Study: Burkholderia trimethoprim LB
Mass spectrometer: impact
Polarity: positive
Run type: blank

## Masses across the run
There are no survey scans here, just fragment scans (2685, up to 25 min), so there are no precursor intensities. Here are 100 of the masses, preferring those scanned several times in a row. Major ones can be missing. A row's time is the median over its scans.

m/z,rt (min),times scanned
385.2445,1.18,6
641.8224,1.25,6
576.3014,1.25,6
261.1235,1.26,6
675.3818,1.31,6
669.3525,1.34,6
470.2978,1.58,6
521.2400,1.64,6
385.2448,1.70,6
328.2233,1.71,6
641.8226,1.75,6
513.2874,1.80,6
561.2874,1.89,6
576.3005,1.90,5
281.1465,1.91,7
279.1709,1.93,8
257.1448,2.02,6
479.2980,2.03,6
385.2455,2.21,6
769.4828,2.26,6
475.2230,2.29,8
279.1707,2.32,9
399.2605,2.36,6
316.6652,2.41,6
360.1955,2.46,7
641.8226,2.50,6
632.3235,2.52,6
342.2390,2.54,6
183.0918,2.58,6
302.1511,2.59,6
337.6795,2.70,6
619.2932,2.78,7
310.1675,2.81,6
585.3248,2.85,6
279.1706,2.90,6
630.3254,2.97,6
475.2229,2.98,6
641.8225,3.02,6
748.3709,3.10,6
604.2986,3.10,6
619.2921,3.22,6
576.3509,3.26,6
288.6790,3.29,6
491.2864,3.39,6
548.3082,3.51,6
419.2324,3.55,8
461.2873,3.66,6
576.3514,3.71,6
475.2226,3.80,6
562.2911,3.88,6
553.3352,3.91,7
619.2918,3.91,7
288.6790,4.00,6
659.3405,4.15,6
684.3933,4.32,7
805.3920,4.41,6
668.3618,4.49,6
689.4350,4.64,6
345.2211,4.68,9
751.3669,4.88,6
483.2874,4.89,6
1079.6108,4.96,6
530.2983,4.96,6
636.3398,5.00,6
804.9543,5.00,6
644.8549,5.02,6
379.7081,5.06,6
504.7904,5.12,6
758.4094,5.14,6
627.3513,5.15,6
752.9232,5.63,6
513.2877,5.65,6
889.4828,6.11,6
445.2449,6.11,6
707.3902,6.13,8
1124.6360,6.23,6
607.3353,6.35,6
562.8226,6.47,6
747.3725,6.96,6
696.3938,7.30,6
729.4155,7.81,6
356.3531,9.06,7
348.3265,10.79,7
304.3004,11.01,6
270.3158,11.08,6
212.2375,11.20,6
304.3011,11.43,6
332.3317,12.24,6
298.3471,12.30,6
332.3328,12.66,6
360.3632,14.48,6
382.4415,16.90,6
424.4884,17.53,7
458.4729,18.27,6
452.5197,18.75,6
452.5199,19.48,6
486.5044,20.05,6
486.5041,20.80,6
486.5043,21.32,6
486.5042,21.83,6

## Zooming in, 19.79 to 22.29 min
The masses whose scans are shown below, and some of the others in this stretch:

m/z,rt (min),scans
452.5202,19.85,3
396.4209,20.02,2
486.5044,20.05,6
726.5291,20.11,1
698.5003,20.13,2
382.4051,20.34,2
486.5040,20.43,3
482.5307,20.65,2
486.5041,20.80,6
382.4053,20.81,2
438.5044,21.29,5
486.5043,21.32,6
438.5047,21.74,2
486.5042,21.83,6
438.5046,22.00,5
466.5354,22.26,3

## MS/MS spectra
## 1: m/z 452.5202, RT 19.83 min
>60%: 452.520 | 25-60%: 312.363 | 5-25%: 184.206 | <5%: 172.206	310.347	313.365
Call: [M]+ of C31H66N; a weak lead is tris-decyl(methyl)azanium, CCCCCCCCCC[N+](C)(CCCCCCCCCC)CCCCCCCCCC or something close to it. Likely class: Organonitrogen compounds.

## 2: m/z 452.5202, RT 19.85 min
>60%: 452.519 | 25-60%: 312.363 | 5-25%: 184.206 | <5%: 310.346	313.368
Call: [M]+ of C31H66N; a weak lead is tris-decyl(methyl)azanium, CCCCCCCCCC[N+](C)(CCCCCCCCCC)CCCCCCCCCC or something close to it. Likely class: Organonitrogen compounds.

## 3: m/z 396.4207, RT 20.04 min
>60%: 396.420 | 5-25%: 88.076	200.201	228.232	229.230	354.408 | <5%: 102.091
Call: C26H54NO+; most likely C26H53NO as [M+H]+. No structure assigned. Likely class: Fatty Acyls.
Candidates for C26H53NO [M+H]+, with the chance of each:
- N-tetradecyldodecanamide, CCCCCCCCCCCCCCNC(=O)CCCCCCCCCCC: 0.44
- N-dodecyltetradecanamide, CCCCCCCCCCCCCC(=O)NCCCCCCCCCCCC: 0.27
- N-octyloctadecanamide, CCCCCCCCCCCCCCCCCC(=O)NCCCCCCCC: 0.03
- other: 0.26

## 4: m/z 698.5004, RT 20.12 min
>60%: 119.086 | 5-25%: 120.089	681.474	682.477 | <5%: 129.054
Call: C42H68NO7+; most likely C42H64O7 as [M+NH4]+. No structure assigned.
Candidates for C42H64O7 [M+NH4]+, with the chance of each:
- CCCCCCCCCCCCCCCCCC(=O)OCC(O)C1OC(c2ccc(C)c(C)c2)OC2COC(c3ccc(C)c(C)c3)OC21: 0.33
- other: 0.67

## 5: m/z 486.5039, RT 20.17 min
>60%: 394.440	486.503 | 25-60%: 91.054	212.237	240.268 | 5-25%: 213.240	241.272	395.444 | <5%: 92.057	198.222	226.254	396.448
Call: C34H64N+; most likely C34H64N as [M]+. No structure assigned. Likely class: Benzene and substituted derivatives.
Candidates for C34H64N [M]+, with the chance of each:
- CCCCCCCCCCCCCC[N+](C)(CCCCCCCCCCCC)Cc1ccccc1 (in silico): 0.17
- benzyl-methyl-di(tridecyl)azanium, CCCCCCCCCCCCC[N+](C)(CCCCCCCCCCCCC)Cc1ccccc1: 0.06
- other: 0.77

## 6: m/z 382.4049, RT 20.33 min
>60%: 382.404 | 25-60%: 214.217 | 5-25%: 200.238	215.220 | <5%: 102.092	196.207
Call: C25H52NO+; most likely C25H51NO as [M+H]+. No structure assigned. Likely class: Fatty Acyls.
Candidates for C25H51NO [M+H]+, with the chance of each:
- N-dodecyl-N-methyldodecanamide, CCCCCCCCCCCCN(C)C(=O)CCCCCCCCCCC: 0.48
- N-dodecyltridecanamide, CCCCCCCCCCCCNC(=O)CCCCCCCCCCCC: 0.09
- N-dodecyl-11-methyldodecanamide, CCCCCCCCCCCCNC(=O)CCCCCCCCCC(C)C: 0.04
- other: 0.39

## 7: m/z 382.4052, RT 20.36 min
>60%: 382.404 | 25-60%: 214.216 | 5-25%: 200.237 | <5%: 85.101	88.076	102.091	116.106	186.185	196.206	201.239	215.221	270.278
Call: C25H52NO+; most likely C25H51NO as [M+H]+. No structure assigned. Likely class: Fatty Acyls.
Candidates for C25H51NO [M+H]+, with the chance of each:
- N-dodecyl-N-methyldodecanamide, CCCCCCCCCCCCN(C)C(=O)CCCCCCCCCCC: 0.48
- N-dodecyltridecanamide, CCCCCCCCCCCCNC(=O)CCCCCCCCCCCC: 0.09
- N-dodecyl-11-methyldodecanamide, CCCCCCCCCCCCNC(=O)CCCCCCCCCC(C)C: 0.04
- other: 0.39

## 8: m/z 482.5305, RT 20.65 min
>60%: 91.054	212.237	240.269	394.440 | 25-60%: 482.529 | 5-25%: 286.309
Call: The ion is C32H68NO+.

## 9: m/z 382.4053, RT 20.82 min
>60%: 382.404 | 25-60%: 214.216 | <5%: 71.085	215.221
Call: The ion is C25H52NO+. Likely class: Fatty Acyls.
Candidates for C25H51NO [M+H]+, with the chance of each:
- N-dodecyl-11-methyldodecanamide, CCCCCCCCCCCCNC(=O)CCCCCCCCCC(C)C: 0.38
- N-dodecyltridecanamide, CCCCCCCCCCCCNC(=O)CCCCCCCCCCCC: 0.29
- N-dodecyl-2-methyldodecanamide, CCCCCCCCCCCCNC(=O)C(C)CCCCCCCCCC: 0.09
- other: 0.24

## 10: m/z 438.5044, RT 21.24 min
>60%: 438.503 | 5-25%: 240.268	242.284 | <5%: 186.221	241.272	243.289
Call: [M]+ of C30H64N; a weak lead is Dimethyl-ditetradecylammonium, CCCCCCCCCCCCCC[N+](C)(C)CCCCCCCCCCCCCC or something close to it. Likely class: Organonitrogen compounds.

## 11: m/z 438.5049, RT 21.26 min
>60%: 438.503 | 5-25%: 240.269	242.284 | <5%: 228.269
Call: [M]+ of C30H64N; probably Dimethyl-ditetradecylammonium, CCCCCCCCCCCCCC[N+](C)(C)CCCCCCCCCCCCCC or a near isomer. Likely class: Organonitrogen compounds.

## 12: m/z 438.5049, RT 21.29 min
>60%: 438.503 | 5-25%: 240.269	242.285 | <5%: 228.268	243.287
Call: The ion is C30H64N+. A better scan would help confirm this.

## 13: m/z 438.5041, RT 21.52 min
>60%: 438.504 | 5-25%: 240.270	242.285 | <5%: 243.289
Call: [M]+ of C30H64N; probably Dimethyl-ditetradecylammonium, CCCCCCCCCCCCCC[N+](C)(C)CCCCCCCCCCCCCC or a near isomer. Likely class: Organonitrogen compounds.

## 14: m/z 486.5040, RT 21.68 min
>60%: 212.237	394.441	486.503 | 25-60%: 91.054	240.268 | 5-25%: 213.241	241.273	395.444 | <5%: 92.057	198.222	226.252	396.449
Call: C34H64N+; most likely C34H64N as [M]+. No structure assigned. Likely class: Benzene and substituted derivatives.
Candidates for C34H64N [M]+, with the chance of each:
- CCCCCCCCCCCCCC[N+](C)(CCCCCCCCCCCC)Cc1ccccc1 (in silico): 0.17
- benzyl-methyl-di(tridecyl)azanium, CCCCCCCCCCCCC[N+](C)(CCCCCCCCCCCCC)Cc1ccccc1: 0.06
- other: 0.77

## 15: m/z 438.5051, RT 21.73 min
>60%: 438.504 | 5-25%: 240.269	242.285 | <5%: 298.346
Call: [M]+ of C30H64N; probably Dimethyl-ditetradecylammonium, CCCCCCCCCCCCCC[N+](C)(C)CCCCCCCCCCCCCC or a near isomer. Likely class: Organonitrogen compounds.

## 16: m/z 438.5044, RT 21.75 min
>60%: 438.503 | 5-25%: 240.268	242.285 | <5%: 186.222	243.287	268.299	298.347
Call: [M]+ of C30H64N; a weak lead is Dimethyl-ditetradecylammonium, CCCCCCCCCCCCCC[N+](C)(C)CCCCCCCCCCCCCC or something close to it. Likely class: Organonitrogen compounds.

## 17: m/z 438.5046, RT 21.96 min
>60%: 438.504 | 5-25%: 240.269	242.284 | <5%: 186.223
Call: [M]+ of C30H64N; a weak lead is Dimethyl-ditetradecylammonium, CCCCCCCCCCCCCC[N+](C)(C)CCCCCCCCCCCCCC or something close to it. Likely class: Organonitrogen compounds.

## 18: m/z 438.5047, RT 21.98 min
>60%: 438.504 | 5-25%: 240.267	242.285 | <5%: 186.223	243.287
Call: [M]+ of C30H64N; a weak lead is Dimethyl-ditetradecylammonium, CCCCCCCCCCCCCC[N+](C)(C)CCCCCCCCCCCCCC or something close to it. Likely class: Organonitrogen compounds.

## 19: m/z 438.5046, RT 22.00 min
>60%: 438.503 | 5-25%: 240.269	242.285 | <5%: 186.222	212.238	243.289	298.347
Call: [M]+ of C30H64N; a weak lead is Dimethyl-ditetradecylammonium, CCCCCCCCCCCCCC[N+](C)(C)CCCCCCCCCCCCCC or something close to it. Likely class: Organonitrogen compounds.

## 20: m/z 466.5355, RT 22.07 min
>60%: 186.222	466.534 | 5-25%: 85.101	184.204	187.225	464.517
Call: The ion is C32H68N+. Likely class: Organonitrogen compounds.

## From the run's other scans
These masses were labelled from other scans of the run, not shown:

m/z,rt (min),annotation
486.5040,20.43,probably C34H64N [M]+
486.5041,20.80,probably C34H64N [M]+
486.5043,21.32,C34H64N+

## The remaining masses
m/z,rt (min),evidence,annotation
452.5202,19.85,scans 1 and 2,"tentatively tris-decyl(methyl)azanium or an isomer, C31H66N [M]+, usually a lab contaminant"
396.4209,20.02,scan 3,probably C26H53NO [M+H]+
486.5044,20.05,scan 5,probably C34H64N [M]+
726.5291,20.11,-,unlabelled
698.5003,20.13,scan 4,probably C42H64O7 [M+NH4]+
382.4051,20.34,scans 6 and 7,probably C25H51NO [M+H]+
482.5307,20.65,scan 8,C32H68NO+
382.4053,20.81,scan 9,C25H52NO+
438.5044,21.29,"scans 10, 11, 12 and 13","likely Dimethyl-ditetradecylammonium or an isomer, C30H64N [M]+, usually a lab contaminant"
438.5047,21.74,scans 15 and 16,"likely Dimethyl-ditetradecylammonium or an isomer, C30H64N [M]+, usually a lab contaminant"
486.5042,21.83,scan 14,probably C34H64N [M]+
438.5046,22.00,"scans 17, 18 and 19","tentatively Dimethyl-ditetradecylammonium or an isomer, C30H64N [M]+, usually a lab contaminant"
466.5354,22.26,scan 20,C32H68N+